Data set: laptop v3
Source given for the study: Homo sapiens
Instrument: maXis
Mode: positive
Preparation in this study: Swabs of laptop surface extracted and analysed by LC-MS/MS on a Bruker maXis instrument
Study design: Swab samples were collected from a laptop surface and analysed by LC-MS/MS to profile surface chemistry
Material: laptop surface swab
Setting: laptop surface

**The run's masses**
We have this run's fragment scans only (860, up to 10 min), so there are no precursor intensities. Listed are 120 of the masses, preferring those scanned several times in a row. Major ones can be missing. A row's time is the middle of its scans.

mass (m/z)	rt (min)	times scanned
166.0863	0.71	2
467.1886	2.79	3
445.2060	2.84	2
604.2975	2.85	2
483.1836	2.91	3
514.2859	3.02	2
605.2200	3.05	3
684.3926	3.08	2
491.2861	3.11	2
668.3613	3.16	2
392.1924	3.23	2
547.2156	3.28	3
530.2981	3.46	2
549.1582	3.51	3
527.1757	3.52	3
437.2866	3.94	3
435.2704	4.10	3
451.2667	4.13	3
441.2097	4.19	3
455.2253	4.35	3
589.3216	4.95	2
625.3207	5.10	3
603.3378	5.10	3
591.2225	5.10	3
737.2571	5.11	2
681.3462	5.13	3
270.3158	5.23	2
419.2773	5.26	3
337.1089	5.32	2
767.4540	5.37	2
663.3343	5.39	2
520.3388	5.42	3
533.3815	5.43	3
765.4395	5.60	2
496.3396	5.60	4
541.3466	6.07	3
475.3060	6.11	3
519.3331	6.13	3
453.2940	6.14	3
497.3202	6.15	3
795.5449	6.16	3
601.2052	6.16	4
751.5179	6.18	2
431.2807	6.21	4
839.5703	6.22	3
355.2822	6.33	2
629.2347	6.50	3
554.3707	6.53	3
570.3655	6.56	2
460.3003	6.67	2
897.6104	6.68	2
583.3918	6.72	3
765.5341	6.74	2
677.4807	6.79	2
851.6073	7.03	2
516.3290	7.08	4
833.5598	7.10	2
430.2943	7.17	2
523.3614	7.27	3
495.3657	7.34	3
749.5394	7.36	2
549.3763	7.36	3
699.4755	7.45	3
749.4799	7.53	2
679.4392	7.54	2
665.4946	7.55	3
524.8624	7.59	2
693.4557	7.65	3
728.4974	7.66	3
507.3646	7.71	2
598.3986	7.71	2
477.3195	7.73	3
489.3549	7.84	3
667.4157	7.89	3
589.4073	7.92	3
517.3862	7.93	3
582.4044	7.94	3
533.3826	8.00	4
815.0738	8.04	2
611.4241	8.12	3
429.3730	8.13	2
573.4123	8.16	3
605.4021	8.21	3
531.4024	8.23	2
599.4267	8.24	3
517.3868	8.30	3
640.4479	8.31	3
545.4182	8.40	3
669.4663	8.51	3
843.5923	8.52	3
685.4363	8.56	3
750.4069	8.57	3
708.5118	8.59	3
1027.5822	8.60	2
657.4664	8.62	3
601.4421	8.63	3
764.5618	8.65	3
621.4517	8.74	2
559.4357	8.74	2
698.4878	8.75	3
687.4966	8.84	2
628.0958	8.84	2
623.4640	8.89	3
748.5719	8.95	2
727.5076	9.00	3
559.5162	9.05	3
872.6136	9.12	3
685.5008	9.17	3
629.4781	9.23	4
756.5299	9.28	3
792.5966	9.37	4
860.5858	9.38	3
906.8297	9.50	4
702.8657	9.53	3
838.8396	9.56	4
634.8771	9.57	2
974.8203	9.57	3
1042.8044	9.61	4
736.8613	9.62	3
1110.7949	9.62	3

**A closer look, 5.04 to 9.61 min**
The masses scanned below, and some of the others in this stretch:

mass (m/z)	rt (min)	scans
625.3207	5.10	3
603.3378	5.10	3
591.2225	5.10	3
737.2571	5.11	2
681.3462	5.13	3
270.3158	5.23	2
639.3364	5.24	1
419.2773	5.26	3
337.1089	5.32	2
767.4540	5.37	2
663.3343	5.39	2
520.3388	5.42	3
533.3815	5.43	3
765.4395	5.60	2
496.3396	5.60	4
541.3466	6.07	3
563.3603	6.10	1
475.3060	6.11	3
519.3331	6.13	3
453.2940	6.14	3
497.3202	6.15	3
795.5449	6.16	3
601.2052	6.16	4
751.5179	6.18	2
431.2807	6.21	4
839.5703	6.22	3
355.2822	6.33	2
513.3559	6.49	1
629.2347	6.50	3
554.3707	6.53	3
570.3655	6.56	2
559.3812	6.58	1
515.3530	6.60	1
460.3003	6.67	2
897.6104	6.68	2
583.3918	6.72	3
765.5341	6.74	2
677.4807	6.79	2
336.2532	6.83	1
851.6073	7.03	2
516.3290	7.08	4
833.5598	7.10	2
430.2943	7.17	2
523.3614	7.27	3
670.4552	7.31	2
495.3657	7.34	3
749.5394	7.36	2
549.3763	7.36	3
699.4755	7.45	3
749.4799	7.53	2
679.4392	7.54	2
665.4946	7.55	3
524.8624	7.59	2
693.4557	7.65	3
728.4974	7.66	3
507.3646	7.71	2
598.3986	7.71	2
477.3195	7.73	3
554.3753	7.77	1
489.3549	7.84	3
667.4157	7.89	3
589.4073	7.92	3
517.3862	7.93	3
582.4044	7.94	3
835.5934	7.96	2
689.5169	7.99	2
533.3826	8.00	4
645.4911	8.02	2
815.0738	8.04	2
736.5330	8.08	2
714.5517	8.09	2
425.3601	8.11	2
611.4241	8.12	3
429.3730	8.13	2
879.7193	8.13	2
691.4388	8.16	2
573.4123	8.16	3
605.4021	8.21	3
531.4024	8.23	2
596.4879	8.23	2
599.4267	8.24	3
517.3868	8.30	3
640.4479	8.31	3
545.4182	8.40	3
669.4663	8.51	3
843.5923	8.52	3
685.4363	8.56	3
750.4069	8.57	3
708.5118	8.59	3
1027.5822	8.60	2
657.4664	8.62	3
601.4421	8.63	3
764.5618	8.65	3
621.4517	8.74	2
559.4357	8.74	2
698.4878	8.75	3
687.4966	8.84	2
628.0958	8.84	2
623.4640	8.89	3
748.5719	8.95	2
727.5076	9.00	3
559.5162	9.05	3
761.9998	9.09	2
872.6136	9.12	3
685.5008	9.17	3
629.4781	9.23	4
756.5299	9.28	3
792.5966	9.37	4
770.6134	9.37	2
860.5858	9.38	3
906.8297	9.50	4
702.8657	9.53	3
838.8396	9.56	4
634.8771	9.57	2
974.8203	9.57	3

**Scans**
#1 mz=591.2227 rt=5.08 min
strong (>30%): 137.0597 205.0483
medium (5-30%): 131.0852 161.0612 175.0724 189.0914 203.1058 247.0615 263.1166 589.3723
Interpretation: Best ion formula, uncertain: C31H36NaO10+. A better scan would help confirm this.
Peak assignments:
247.0615 C13H11O5+
203.1058 C13H15O2+
189.0914 C12H13O2+
175.0724 C9H12NaO2+
137.0597 C8H9O2+
131.0852 C10H11+

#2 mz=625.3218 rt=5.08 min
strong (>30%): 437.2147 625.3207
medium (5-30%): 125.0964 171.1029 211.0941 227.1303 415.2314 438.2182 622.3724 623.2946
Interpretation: Best ion formula, uncertain: C30H50NaO12+. A better scan would help confirm this.
Peak assignments:
625.3207 precursor
211.0941 C9H16NaO4+
125.0964 C8H13O+

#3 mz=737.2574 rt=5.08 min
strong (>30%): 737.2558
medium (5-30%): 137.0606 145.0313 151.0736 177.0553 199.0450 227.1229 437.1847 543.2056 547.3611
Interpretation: Best ion formula, uncertain: C40H42NaO12+. A better scan would help confirm this.

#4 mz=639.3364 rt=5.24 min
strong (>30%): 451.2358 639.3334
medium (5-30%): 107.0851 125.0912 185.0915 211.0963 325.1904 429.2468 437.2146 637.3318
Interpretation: Best ion formula, uncertain: C31H52NaO12+. Another ion of the same compound would help confirm this.

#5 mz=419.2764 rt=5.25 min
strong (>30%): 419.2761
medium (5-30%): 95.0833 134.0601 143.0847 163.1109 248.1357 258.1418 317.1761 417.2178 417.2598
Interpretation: Best ion formula, uncertain: C25H39O5+. A better scan would help confirm this.

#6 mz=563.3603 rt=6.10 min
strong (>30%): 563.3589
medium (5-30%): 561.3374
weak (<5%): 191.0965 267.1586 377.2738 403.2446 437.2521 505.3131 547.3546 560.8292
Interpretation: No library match. No formula scored well.

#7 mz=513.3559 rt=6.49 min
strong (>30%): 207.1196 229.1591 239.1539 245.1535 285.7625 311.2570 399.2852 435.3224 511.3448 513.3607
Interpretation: Best ion formula, uncertain: C32H49O5+. A better scan would help confirm this. Much of the strong signal is not assigned to this ion.

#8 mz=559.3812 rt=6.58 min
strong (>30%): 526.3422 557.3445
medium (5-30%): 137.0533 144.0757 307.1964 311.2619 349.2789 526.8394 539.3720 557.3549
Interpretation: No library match. No formula scored well. Fragments with one fitting formula: 144.0757 C5H10N3O2+.

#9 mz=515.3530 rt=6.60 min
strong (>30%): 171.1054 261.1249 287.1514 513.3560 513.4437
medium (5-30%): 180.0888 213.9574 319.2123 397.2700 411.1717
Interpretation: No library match. No formula scored well.

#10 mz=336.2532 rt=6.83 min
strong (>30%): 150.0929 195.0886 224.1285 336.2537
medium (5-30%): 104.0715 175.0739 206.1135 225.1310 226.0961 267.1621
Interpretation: Likely formula C20H33NO3 ([M+H]+, ion C20H34NO3+).

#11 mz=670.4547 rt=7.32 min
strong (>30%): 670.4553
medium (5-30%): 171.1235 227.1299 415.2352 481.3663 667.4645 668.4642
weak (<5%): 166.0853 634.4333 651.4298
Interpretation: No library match. No formula scored well. Losses from the precursor: 2 H2O to 634.4333. Fragments with one fitting formula: 171.1235 C7H15N4O+.

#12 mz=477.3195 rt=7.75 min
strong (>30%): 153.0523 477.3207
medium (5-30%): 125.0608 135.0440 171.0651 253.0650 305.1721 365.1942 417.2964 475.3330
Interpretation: Best ion formula, uncertain: C28H45O6+. A better scan would help confirm this.

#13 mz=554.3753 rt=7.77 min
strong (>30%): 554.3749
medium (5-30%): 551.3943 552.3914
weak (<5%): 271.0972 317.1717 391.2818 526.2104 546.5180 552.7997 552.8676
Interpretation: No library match. No formula scored well.

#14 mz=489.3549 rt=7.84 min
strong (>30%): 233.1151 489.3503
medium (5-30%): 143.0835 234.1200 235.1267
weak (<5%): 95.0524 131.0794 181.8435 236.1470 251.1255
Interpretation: Best ion formula, uncertain: C30H49O5+. A better scan would help confirm this.

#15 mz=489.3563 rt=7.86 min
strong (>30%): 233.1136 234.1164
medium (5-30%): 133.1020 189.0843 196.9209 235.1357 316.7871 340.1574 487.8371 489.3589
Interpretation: Best ion formula, uncertain: C30H49O5+. A better scan would help confirm this. Much of the strong signal is not assigned to this ion.

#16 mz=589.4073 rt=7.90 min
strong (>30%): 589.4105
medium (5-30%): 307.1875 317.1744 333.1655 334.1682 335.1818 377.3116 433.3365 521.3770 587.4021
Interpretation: Best ion formula, uncertain: C35H57O7+. A better scan would help confirm this.

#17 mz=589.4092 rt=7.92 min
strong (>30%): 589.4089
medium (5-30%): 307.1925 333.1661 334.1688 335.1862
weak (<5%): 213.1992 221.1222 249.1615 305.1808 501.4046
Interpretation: Best ion formula, uncertain: C35H57O7+. A better scan would help confirm this.

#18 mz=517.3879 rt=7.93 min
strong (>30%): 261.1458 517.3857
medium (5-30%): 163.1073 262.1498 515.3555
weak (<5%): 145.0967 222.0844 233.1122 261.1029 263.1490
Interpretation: Likely formula C30H54O5 ([M+Na]+, ion C30H54NaO5+). A better scan would help confirm this.
Peak assignments:
517.3857 precursor
261.1458 C14H22NaO3+

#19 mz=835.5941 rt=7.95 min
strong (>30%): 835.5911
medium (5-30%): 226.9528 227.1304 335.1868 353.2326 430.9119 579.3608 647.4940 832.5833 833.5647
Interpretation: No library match. No formula scored well.

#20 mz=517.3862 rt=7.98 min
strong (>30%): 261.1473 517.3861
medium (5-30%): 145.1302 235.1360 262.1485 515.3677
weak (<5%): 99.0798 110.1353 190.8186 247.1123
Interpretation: Likely formula C30H54O5 ([M+Na]+, ion C30H54NaO5+). A better scan would help confirm this.
Peak assignments:
517.3861 precursor
99.0798 C6H11O+

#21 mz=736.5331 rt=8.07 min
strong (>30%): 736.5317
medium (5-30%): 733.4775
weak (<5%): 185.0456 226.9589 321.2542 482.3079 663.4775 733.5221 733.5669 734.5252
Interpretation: Best ion formula, uncertain: C40H75NNaO9+. Another ion of the same compound would help confirm this.

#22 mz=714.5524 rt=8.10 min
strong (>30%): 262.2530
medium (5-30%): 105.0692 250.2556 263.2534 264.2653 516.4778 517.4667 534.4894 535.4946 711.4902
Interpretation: Likely the lipid HexCer 34:2;O3 (C40H75NO9, [M+H]+).
Peak assignments:
534.4894 C34H64NO3+
516.4778 C34H62NO2+
262.2530 C18H32N+
105.0692 C8H9+

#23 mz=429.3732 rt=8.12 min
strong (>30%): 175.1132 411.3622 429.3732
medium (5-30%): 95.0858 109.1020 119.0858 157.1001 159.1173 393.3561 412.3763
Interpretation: Ion formula C29H49O2+; adduct and structure open.

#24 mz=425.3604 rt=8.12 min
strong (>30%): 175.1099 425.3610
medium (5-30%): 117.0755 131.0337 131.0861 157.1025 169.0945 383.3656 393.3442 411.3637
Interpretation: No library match. No formula scored well. Fragments with one fitting formula: 131.0861 C10H11+.

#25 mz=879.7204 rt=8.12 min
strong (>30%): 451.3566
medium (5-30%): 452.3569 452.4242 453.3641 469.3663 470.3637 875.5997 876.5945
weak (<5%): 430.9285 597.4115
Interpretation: Best ion formula, uncertain: C58H96NaO4+. A better scan would help confirm this.

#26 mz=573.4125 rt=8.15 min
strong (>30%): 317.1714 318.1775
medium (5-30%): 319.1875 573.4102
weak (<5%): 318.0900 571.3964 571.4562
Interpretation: Likely formula C33H58O6 ([M+Na]+, ion C33H58NaO6+).
Peak assignments:
573.4102 precursor
319.1875 C17H28NaO4+
317.1714 C17H26NaO4+

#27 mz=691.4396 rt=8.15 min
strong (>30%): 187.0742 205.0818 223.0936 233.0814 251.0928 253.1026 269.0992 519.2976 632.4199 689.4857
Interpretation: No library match. No formula scored well.

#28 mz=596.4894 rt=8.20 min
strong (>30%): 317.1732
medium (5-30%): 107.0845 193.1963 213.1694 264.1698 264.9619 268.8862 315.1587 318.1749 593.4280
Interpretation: Best ion formula, uncertain: C35H66NO6+.
Peak assignments:
317.1732 C19H25O4+
107.0845 C8H11+

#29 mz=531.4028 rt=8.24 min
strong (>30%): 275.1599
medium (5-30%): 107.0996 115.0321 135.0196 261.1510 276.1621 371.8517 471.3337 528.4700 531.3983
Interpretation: Ion formula C33H55O5+; adduct and structure open. A better scan would help confirm this. Much of the strong signal is not assigned to this ion.

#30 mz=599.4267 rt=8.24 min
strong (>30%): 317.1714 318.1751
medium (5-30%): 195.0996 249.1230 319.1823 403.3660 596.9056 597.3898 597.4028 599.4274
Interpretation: Best ion formula, uncertain: C35H60NaO6+. A better scan would help confirm this. Much of the strong signal is not assigned to this ion.

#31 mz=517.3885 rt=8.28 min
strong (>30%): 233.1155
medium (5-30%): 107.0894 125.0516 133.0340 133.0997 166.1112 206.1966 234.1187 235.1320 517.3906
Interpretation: Likely formula C30H54O5 ([M+Na]+, ion C30H54NaO5+). A better scan would help confirm this.
Peak assignments:
517.3906 precursor
235.1320 C14H19O3+
233.1155 C12H18NaO3+

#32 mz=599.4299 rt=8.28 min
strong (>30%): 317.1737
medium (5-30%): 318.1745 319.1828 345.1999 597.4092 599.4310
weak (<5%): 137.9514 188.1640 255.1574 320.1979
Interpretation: Best ion formula, uncertain: C35H60NaO6+.

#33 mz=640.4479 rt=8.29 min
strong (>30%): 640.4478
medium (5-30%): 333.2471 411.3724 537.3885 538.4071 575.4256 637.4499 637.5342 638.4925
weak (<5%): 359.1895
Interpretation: Best ion formula, uncertain: C37H64NNaO4P+. A better scan would help confirm this.

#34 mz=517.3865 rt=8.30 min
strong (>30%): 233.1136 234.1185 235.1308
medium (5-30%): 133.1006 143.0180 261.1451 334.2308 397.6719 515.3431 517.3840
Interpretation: Likely formula C30H54O5 ([M+Na]+, ion C30H54NaO5+). A better scan would help confirm this.
Peak assignments:
517.3840 precursor
261.1451 C14H22NaO3+
235.1308 C12H20NaO3+
233.1136 C12H18NaO3+
133.1006 C10H13+

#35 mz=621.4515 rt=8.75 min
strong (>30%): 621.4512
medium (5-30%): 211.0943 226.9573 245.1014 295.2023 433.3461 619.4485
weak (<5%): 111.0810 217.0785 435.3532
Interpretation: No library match. No formula scored well. Fragments with one fitting formula: 111.0810 C7H11O+.

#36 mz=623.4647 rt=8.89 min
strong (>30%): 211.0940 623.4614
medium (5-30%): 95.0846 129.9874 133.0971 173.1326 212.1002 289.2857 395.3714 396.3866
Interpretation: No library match. No formula scored well. Fragments with one fitting formula: 173.1326 C13H17+.

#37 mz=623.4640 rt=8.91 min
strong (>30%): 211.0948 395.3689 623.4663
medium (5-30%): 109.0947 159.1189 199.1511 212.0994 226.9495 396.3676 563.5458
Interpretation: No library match. No formula scored well.

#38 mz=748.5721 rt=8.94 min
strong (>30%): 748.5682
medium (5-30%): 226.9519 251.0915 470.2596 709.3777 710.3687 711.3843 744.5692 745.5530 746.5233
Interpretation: Best ion formula, uncertain: C42H79NNaO8+. Another ion of the same compound would help confirm this.

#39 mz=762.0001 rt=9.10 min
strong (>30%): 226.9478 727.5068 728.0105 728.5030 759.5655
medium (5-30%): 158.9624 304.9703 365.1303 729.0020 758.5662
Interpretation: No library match. No formula scored well. Losses from the precursor: H2S to 728.0105.

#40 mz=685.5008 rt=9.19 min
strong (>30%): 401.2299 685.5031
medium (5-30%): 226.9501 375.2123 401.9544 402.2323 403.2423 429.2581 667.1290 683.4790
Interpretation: Best ion formula, uncertain: C40H70NaO7+.
Peak assignments:
685.5031 precursor
401.2299 C22H34NaO5+

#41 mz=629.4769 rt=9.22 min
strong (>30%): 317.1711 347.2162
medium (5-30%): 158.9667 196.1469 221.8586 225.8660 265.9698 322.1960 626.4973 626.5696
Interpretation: Best ion formula, uncertain: C39H65O6+. A better scan would help confirm this. Much of the strong signal is not assigned to this ion.

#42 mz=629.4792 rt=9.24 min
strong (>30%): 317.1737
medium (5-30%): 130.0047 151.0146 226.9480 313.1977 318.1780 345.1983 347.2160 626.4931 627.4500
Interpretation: Best ion formula, uncertain: C39H65O6+. A better scan would help confirm this. Much of the strong signal is not assigned to this ion.

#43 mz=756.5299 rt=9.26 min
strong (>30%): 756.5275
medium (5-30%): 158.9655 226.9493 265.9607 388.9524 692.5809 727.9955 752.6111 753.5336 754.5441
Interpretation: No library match. No formula scored well.

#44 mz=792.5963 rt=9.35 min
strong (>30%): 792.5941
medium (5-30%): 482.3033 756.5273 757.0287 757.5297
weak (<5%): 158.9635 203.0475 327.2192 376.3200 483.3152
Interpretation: Best ion formula, uncertain: C44H83NNaO9+. Another ion of the same compound would help confirm this.

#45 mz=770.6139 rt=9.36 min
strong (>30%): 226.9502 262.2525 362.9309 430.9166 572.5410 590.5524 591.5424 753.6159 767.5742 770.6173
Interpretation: Likely formula C44H83NO9 ([M+H]+, ion C44H84NO9+).

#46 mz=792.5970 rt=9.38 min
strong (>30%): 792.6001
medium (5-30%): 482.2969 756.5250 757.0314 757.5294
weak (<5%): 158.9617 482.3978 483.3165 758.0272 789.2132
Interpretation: Appears at about the same time as scan 45, and together they fit one molecule, C44H83NO9, as [M+H]+ there and [M+Na]+ here. So this ion is probably C44H83NNaO9+.

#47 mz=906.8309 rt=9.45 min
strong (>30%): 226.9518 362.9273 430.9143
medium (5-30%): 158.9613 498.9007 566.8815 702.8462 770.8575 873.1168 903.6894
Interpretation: Reads as salt cluster ion. A better scan would help confirm this.

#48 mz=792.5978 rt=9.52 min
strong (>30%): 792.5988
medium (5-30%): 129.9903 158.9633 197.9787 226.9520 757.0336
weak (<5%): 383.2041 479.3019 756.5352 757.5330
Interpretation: Comes out with scan 45, and the two masses fit one molecule, C44H83NO9, as [M+H]+ there and [M+Na]+ here. So this ion is probably C44H83NNaO9+.

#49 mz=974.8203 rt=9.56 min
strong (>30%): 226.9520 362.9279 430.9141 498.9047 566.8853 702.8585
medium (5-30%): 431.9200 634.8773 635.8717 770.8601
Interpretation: Best ion formula, uncertain: C63H108NO6+. Much of the strong signal is not assigned to this ion.

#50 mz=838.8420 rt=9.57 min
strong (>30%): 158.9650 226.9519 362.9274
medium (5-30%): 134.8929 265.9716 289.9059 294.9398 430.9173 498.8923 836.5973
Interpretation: Reads as salt cluster ion.

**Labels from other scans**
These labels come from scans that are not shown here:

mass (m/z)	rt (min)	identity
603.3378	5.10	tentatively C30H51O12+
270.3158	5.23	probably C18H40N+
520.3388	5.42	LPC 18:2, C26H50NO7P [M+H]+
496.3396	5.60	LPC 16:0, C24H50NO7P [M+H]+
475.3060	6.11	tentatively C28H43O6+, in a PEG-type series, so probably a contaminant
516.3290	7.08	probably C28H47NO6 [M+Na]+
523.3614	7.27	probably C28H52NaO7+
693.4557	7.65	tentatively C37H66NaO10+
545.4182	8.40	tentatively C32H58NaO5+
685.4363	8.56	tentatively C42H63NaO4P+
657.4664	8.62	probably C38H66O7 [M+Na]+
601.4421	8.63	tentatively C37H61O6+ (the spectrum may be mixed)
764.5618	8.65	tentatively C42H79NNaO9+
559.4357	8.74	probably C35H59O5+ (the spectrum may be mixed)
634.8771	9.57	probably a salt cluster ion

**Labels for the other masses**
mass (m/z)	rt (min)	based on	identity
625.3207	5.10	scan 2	tentatively C30H50NaO12+
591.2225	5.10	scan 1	tentatively C31H36NaO10+
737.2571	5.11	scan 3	tentatively C40H42NaO12+
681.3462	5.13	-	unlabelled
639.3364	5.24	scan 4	tentatively C31H52NaO12+
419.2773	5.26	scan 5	tentatively C25H39O5+
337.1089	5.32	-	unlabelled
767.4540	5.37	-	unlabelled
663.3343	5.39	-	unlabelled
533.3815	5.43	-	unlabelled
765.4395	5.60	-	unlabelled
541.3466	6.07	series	probably a PEG-type polymer or detergent, in a series with steps of C2H4O
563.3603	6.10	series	probably a PEG-type polymer or detergent, in a series with steps of C2H4O
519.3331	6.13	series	probably a PEG-type polymer or detergent, in a series with steps of C2H4O
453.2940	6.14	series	probably a PEG-type polymer or detergent, in a series with steps of C2H4O
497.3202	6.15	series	probably a PEG-type polymer or detergent, in a series with steps of C2H4O
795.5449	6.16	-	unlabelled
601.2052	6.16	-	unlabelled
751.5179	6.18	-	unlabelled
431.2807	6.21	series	probably a PEG-type polymer or detergent, in a series with steps of C2H4O
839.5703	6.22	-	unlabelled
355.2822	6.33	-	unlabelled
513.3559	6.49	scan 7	tentatively C32H49O5+ (the spectrum may be mixed)
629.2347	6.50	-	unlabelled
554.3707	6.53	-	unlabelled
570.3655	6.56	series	probably a PEG-type polymer or detergent, in a series with steps of C2H4O
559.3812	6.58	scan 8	unlabelled
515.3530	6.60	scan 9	unlabelled
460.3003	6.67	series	probably a PEG-type polymer or detergent, in a series with steps of C2H4O
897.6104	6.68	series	probably a PEG-type polymer or detergent, in a series with steps of C2H4O
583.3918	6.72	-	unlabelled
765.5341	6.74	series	probably a PEG-type polymer or detergent, in a series with steps of C2H4O
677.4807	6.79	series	probably a PEG-type polymer or detergent, in a series with steps of C2H4O
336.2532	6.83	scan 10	probably C20H33NO3 [M+H]+
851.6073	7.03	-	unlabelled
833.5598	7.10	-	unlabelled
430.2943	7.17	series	probably a PEG-type polymer or detergent, in a series with steps of C2H4O
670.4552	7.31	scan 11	unlabelled
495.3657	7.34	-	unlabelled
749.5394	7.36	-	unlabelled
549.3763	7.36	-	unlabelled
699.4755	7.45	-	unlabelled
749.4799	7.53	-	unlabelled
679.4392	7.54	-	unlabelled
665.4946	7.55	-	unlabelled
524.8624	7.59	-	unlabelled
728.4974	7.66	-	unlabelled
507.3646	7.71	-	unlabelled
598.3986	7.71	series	probably a PEG-type polymer or detergent, in a series with steps of C2H4O
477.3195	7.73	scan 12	tentatively C28H45O6+
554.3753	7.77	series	probably a PEG-type polymer or detergent, in a series with steps of C2H4O
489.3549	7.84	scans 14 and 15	tentatively C30H49O5+
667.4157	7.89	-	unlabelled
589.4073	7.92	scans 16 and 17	tentatively C35H57O7+
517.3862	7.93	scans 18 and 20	probably C30H54O5 [M+Na]+
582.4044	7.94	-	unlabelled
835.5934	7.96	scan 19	unlabelled
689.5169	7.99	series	probably a PEG-type polymer or detergent, in a series with steps of C2H4O
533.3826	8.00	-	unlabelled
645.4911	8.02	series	probably a PEG-type polymer or detergent, in a series with steps of C2H4O
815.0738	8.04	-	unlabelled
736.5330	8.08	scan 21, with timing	probably [M+Na]+ of the molecule that gives 714.5517 (likely HexCer 34:2;O3)
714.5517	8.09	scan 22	likely HexCer 34:2;O3, C40H75NO9 [M+H]+
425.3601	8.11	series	probably a PEG-type polymer or detergent, in a series with steps of C2H4O
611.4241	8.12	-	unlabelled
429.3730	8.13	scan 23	probably C29H49O2+
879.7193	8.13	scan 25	tentatively C58H96NaO4+
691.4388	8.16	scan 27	unlabelled
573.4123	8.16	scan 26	probably C33H58O6 [M+Na]+
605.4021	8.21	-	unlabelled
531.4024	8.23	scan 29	probably C33H55O5+ (the spectrum may be mixed)
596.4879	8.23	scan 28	tentatively C35H66NO6+
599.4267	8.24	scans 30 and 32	tentatively C35H60NaO6+ (the spectrum may be mixed)
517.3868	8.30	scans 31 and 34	probably C30H54O5 [M+Na]+
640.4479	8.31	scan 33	tentatively C37H64NNaO4P+
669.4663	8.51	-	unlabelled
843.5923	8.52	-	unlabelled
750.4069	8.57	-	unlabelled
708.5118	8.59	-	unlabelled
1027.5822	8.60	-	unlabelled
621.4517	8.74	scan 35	unlabelled
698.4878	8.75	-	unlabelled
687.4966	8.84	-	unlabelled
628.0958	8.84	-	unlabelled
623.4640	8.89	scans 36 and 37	unlabelled
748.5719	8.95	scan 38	tentatively C42H79NNaO8+
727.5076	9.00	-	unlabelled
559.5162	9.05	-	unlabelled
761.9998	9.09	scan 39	unlabelled
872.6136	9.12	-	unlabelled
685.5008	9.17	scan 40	tentatively C40H70NaO7+
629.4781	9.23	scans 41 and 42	tentatively C39H65O6+ (the spectrum may be mixed)
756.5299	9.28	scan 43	unlabelled
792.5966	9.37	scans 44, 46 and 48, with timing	probably [M+Na]+ of the molecule that gives 770.6134 (C44H83NO9)
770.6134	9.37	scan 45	probably C44H83NO9 [M+H]+
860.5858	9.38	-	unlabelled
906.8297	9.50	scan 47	probably a salt cluster ion
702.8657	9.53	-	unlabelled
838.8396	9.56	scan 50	probably a salt cluster ion
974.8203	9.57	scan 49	tentatively C63H108NO6+ (the spectrum may be mixed)

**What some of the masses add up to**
- At 8.09 min, 2 masses probably come from one molecule, likely HexCer 34:2;O3 (C40H75NO9): 714.5517 [M+H]+ and 736.5330 [M+Na]+.
- At 9.37 min, 2 masses probably come from one molecule, C44H83NO9: 770.6134 [M+H]+ and 792.5966 [M+Na]+.